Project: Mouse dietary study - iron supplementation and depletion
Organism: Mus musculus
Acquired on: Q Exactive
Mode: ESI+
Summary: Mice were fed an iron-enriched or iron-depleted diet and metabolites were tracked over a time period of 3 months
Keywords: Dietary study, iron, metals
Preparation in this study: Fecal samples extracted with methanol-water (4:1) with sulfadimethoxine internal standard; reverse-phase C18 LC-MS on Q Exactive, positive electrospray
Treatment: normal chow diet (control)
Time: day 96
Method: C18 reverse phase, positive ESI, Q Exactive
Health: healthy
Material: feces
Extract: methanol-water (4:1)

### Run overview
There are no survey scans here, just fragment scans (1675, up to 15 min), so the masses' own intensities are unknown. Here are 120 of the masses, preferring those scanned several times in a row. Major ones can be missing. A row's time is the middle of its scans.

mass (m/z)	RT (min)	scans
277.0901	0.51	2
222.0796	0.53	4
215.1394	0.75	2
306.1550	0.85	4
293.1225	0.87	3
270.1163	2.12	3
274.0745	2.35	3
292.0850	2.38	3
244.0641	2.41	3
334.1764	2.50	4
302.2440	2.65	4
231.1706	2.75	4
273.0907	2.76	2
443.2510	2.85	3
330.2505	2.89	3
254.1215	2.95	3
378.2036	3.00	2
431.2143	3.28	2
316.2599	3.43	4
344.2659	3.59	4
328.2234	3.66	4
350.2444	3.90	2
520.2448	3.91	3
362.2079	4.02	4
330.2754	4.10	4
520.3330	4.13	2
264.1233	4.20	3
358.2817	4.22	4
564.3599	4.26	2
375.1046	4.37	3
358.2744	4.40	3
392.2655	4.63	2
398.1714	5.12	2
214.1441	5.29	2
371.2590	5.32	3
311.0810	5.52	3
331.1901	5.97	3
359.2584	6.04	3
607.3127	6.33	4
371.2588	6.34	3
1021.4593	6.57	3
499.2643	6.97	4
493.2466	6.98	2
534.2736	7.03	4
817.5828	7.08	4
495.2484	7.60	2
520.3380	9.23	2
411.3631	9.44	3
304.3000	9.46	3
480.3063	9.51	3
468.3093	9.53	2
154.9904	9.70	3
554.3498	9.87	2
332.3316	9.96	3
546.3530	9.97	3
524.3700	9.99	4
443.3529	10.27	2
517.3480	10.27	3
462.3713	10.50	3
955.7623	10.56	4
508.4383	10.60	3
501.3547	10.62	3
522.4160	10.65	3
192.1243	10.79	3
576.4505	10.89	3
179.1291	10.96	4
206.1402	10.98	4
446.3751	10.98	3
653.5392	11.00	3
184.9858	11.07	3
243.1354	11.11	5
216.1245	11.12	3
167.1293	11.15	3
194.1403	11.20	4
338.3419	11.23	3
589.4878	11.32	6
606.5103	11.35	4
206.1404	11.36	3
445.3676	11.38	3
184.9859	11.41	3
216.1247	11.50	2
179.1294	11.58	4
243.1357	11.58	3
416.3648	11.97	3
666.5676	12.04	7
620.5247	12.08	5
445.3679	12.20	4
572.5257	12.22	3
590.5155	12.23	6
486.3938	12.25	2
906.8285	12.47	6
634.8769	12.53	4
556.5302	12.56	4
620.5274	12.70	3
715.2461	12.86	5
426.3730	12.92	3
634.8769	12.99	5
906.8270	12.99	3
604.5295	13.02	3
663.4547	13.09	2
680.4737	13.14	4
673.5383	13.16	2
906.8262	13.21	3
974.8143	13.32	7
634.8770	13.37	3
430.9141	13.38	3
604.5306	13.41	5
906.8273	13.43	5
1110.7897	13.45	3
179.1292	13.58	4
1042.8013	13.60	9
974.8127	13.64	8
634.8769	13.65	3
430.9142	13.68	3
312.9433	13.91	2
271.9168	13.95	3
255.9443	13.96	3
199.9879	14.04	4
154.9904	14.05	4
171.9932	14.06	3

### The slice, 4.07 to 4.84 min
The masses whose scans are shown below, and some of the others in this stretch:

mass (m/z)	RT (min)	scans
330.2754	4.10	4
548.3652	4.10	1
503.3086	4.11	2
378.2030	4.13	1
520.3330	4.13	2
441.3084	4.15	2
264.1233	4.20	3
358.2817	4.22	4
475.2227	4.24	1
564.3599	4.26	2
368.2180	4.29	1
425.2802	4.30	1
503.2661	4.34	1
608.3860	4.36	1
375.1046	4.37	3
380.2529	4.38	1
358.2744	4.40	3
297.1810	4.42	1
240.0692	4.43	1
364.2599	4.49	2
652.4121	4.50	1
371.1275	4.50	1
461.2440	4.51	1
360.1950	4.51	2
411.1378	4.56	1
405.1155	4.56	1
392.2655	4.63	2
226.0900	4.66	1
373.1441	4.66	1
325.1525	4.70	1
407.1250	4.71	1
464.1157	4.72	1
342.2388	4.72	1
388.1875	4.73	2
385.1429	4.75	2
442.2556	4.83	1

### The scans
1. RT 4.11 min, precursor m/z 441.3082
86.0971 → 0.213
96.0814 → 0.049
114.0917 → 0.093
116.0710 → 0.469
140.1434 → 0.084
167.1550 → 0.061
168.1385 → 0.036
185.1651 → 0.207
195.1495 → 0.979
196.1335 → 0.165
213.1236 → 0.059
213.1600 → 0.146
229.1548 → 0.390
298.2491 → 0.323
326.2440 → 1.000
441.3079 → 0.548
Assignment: Ion C22H41N4O5+, likely [M+H]+ of C22H40N4O5; structure open. (p = 0.75).
Fragment ions:
86.0971 C5H12N+
96.0814 C6H10N+
114.0917 C6H12NO+
116.0710 C5H10NO2+
140.1434 C9H18N+
167.1550 C10H19N2+
185.1651 C10H21N2O+
195.1495 C11H19N2O+
196.1335 C11H18NO2+
213.1236 C10H17N2O3+
213.1600 C11H21N2O2+
229.1548 C11H21N2O3+
298.2491 C16H32N3O2+ loss of C6H9NO3
326.2440 C17H32N3O3+ loss of C5H9NO2
441.3079 C22H41N4O5+ precursor

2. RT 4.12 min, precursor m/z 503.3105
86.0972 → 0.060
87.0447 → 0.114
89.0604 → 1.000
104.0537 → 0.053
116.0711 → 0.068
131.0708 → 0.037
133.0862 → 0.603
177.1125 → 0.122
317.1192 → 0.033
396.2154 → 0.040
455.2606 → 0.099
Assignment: Low-mass fragments fit 133.0862 C6H13O3+, 116.0711 C5H10NO2+, 89.0604 C4H9O2+, 87.0447 C4H7O2+, 86.0972 C5H12N+.

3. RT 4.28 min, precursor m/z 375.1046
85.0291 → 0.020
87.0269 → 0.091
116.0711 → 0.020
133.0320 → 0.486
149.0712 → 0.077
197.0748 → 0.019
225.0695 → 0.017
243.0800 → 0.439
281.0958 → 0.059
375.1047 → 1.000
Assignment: Candidate ion formulas, none certain: C15H23N2O5S2+, score 0.73. If right, neutral C15H22N2O5S2, [M+H]+. If C15H23N2O5S2+: assigned ions: 281.0958 C13H17N2O3S+, 243.0800 C10H15N2O3S+, 197.0748 C9H13N2OS+, 149.0712 C8H9N2O+, 133.0320 C5H9O2S+, 116.0711 C5H10NO2+, 87.0269 C4H7S+, 85.0291 C4H5O2+.

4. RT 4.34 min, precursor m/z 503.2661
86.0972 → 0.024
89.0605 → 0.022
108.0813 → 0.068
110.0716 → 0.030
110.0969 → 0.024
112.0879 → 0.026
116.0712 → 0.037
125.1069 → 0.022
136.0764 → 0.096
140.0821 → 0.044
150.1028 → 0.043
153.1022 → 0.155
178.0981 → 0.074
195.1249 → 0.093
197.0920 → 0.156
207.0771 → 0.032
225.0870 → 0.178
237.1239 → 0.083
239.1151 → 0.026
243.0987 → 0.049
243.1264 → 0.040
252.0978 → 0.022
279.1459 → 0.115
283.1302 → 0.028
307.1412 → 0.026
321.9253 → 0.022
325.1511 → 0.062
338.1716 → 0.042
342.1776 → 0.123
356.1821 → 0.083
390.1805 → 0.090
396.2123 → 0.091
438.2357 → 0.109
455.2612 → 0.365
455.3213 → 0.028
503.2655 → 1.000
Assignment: Low-mass fragments fit 150.1028 C8H12N3+, 140.0821 C6H10N3O+, 136.0764 C8H10NO+, 116.0712 C5H10NO2+, 110.0969 C7H12N+, 110.0716 C5H8N3+, 108.0813 C7H10N+, 89.0605 C4H9O2+, 86.0972 C5H12N+.

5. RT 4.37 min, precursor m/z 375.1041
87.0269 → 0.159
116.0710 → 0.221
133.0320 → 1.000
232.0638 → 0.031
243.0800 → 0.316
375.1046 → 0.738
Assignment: Candidate ion formulas, none certain: C15H23N2O5S2+, score 0.57. If right, neutral C15H22N2O5S2, [M+H]+. If C15H23N2O5S2+: peaks explained: 243.0800 C10H15N2O3S+, 133.0320 C5H9O2S+, 116.0710 C5H10NO2+, 87.0269 C4H7S+.

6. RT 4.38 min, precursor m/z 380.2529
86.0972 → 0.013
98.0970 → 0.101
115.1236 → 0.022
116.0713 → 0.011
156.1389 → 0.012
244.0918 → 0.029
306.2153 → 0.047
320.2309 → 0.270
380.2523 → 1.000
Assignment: Best ion formula, uncertain: C18H35N3NaO4+. Another ion of the same compound would help confirm this. (p = 0.70).
Fragment ions:
86.0972 C5H12N+
98.0970 C6H12N+
115.1236 C6H15N2+
156.1389 C9H18NO+
306.2153 C15H29N3NaO2+ loss of C3H6O2
320.2309 C16H31N3NaO2+ loss of C2H4O2
380.2523 C18H35N3NaO4+ precursor

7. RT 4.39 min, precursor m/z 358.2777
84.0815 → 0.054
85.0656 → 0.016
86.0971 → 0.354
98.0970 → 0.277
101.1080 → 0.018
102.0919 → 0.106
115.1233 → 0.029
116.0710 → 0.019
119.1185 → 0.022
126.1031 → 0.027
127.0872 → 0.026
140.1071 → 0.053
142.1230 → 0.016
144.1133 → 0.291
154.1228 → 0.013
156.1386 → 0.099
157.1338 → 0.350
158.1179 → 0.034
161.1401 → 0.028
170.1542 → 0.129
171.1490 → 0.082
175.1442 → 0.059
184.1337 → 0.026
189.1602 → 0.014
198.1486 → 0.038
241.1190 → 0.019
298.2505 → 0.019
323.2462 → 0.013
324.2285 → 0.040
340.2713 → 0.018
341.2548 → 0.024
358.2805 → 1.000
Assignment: Low-mass fragments fit 161.1401 C6H17N4O+, 158.1179 C8H16NO2+, 157.1338 C8H17N2O+, 156.1386 C9H18NO+, 144.1133 C6H14N3O+, 140.1071 C8H14NO+, 127.0872 C6H11N2O+, 126.1031 C6H12N3+, 119.1185 C5H15N2O+, 116.0710 C5H10NO2+, 115.1233 C6H15N2+, 102.0919 C5H12NO+, 101.1080 C5H13N2+, 98.0970 C6H12N+, 86.0971 C5H12N+, 84.0815 C5H10N+.

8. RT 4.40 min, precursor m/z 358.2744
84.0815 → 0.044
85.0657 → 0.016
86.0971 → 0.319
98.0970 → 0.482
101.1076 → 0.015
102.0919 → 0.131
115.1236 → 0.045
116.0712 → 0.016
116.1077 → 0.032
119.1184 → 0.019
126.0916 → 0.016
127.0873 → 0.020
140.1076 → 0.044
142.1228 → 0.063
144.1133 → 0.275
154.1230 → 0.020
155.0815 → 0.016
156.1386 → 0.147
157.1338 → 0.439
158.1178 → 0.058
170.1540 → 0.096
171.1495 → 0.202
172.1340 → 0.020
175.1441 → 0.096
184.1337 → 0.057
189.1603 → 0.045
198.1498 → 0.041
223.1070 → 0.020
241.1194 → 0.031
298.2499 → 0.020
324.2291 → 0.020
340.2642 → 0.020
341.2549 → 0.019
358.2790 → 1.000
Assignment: Low-mass fragments fit 158.1178 C8H16NO2+, 157.1338 C8H17N2O+, 156.1386 C9H18NO+, 144.1133 C6H14N3O+, 142.1228 C8H16NO+, 140.1076 C8H14NO+, 116.1077 C6H14NO+, 115.1236 C6H15N2+, 102.0919 C5H12NO+, 98.0970 C6H12N+, 86.0971 C5H12N+, 84.0815 C5H10N+.

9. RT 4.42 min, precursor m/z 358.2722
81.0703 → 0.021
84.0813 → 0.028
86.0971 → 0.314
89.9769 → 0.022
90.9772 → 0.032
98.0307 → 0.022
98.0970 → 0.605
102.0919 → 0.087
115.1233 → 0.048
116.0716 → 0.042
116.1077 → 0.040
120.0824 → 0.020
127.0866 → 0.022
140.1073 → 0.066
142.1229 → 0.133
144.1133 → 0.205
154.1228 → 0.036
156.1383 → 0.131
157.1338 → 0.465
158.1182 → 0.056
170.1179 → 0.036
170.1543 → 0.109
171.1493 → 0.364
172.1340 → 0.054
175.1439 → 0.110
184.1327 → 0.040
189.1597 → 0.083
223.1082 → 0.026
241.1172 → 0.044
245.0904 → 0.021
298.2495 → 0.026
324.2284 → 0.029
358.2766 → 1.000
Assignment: Low-mass fragments fit 172.1340 C9H18NO2+, 170.1543 C10H20NO+, 170.1179 C9H16NO2+, 158.1182 C8H16NO2+, 157.1338 C8H17N2O+, 154.1228 C9H16NO+, 144.1133 C6H14N3O+, 142.1229 C8H16NO+, 140.1073 C8H14NO+, 116.1077 C6H14NO+, 116.0716 C5H10NO2+, 115.1233 C6H15N2+, 102.0919 C5H12NO+, 98.0970 C6H12N+, 86.0971 C5H12N+.

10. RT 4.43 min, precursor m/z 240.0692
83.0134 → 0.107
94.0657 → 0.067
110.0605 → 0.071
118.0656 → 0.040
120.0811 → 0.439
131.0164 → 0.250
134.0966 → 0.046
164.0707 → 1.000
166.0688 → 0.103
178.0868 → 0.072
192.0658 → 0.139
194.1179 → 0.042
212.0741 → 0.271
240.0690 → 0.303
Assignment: Best ion formula, uncertain: C11H14NO3S+. (p = 0.58).
Fragment ions:
83.0134 C4H3O2+ loss of C7H11NOS
94.0657 C6H8N+ loss of C5H6O3S
110.0605 C6H8NO+ loss of C5H6O2S
118.0656 C8H8N+ loss of C3H6O3S
120.0811 C8H10N+ loss of C3H4O3S
131.0164 C5H7O2S+ loss of C6H7NO
134.0966 C9H12N+ loss of C2H2O3S
164.0707 C9H10NO2+ loss of C2H4OS
166.0688 C9H12NS+ loss of C2H2O3
178.0868 C10H12NO2+ loss of CH2OS
192.0658 C10H10NO3+ loss of CH4S
212.0741 C10H14NO2S+ loss of CO
240.0690 C11H14NO3S+ precursor
Possible structures for C11H13NO3S [M+H]+ (probability):
CSCCC1C(=O)OCc2ccc(C=O)n21, p=0.10
other, p=0.90

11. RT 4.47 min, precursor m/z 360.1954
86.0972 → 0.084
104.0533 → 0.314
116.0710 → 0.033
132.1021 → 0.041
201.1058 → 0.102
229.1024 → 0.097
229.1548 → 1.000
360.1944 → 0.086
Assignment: [M+H]+ of C16H29N3O4S; a weak lead is Met-Pro-Ile, CCC(C)C(NC(=O)C1CCCN1C(=O)C(N)CCSC)C(=O)O or something close to it. (p = 0.52).
Fragment ions:
86.0972 C5H12N+
104.0533 C4H10NS+
132.1021 C6H14NO2+
201.1058 C9H17N2OS+ loss of C7H13NO3
229.1548 C11H21N2O3+ loss of C5H9NOS
360.1944 C16H30N3O4S+ precursor
Possible structures for C16H29N3O4S [M+H]+ (probability):
Met-Pro-Ile, CCC(C)C(NC(=O)C1CCCN1C(=O)C(N)CCSC)C(=O)O, p=0.22
Met-Pro-Leu, CSCCC(N)C(=O)N1CCCC1C(=O)NC(CC(C)C)C(=O)O, p=0.17
other, p=0.61

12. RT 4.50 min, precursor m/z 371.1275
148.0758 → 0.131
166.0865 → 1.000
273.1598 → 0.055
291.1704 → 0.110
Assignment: Ion C16H23N2O6S+, likely [M+H]+ of C16H22N2O6S; structure open. Another ion of the same compound would help confirm this. (p = 0.83).
Fragment ions:
148.0758 C9H10NO+
166.0865 C9H12NO2+
273.1598 C16H21N2O2+ loss of H2O4S
291.1704 C16H23N2O3+ loss of SO3

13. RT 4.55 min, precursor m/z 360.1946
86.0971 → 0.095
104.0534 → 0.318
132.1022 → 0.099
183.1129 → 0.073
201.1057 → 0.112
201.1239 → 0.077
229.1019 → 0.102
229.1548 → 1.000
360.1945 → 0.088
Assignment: [M+H]+ of C16H29N3O4S; a weak lead is Met-Pro-Ile, CCC(C)C(NC(=O)C1CCCN1C(=O)C(N)CCSC)C(=O)O or something close to it. (p = 0.52).
Fragment ions:
86.0971 C5H12N+
104.0534 C4H10NS+
132.1022 C6H14NO2+
183.1129 C9H15N2O2+ loss of C7H15NO2S
201.1057 C9H17N2OS+ loss of C7H13NO3
201.1239 C9H17N2O3+ loss of C7H13NOS
229.1019 C10H17N2O2S+ loss of C6H13NO2
229.1548 C11H21N2O3+ loss of C5H9NOS
360.1945 C16H30N3O4S+ precursor
Possible structures for C16H29N3O4S [M+H]+ (probability):
Met-Pro-Ile, CCC(C)C(NC(=O)C1CCCN1C(=O)C(N)CCSC)C(=O)O, p=0.22
Met-Pro-Leu, CSCCC(N)C(=O)N1CCCC1C(=O)NC(CC(C)C)C(=O)O, p=0.17
other, p=0.61

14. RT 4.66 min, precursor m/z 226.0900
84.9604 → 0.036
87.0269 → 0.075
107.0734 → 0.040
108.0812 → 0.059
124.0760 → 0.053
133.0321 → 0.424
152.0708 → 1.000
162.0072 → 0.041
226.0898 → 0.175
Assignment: Candidate ion formulas, none certain: C11H16NO2S+, score 0.90. If right, neutral C11H15NO2S, [M+H]+. If C11H16NO2S+: peaks explained: 152.0708 C8H10NO2+, 133.0321 C5H9O2S+, 124.0760 C7H10NO+, 108.0812 C7H10N+, 87.0269 C4H7S+.

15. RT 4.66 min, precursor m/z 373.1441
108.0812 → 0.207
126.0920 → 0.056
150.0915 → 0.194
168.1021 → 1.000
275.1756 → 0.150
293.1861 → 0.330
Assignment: Candidate ion formulas, none certain: C16H25N2O6S+, score 0.08. Low-mass fragments fit 150.0915 C9H12NO+, 126.0920 C7H12NO+, 108.0812 C7H10N+.

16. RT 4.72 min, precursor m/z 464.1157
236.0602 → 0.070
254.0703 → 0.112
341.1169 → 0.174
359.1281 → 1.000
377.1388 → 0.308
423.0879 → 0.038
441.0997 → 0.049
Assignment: Candidate ion formulas, none certain: C25H22NO6S+, score 0.15.

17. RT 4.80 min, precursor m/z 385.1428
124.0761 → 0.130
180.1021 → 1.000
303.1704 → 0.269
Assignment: Candidate ion formulas, none certain: C17H25N2O6S+, score 0.57. If right, neutral C17H24N2O6S, [M+H]+. If C17H25N2O6S+: peaks explained: 303.1704 C17H23N2O3+, 180.1021 C10H14NO2+, 124.0761 C7H10NO+.

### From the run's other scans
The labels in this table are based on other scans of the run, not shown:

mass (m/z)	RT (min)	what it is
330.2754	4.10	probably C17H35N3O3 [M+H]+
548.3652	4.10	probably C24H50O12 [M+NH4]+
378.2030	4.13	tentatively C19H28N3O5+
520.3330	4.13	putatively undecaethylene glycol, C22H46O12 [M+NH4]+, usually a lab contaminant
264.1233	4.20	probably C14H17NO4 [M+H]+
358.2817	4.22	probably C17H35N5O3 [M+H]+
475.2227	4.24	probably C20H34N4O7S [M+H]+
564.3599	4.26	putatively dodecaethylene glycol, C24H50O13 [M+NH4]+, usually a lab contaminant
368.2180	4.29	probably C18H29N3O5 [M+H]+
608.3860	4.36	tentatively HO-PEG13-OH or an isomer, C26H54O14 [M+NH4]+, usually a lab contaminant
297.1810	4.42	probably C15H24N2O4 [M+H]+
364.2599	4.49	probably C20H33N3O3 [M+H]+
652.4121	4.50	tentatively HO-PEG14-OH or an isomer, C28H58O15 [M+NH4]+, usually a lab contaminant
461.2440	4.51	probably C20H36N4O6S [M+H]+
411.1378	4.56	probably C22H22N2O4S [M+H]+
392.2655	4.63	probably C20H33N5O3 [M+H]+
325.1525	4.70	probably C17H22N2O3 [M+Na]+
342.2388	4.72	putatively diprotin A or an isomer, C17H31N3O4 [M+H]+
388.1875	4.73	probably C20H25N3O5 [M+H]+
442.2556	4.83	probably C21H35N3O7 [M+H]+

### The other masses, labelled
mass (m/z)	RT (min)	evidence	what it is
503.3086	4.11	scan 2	not assigned
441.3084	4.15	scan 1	probably C22H40N4O5 [M+H]+
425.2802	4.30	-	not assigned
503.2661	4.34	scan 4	not assigned
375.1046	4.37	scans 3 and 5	not assigned
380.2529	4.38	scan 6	tentatively C18H35N3NaO4+
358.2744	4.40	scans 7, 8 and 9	not assigned
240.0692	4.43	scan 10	tentatively C11H14NO3S+
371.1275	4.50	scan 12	probably C16H22N2O6S [M+H]+
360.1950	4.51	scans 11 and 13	tentatively Met-Pro-Ile or an isomer, C16H29N3O4S [M+H]+
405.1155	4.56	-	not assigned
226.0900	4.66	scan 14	not assigned
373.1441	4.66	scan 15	not assigned
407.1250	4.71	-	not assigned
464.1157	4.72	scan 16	not assigned
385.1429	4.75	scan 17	not assigned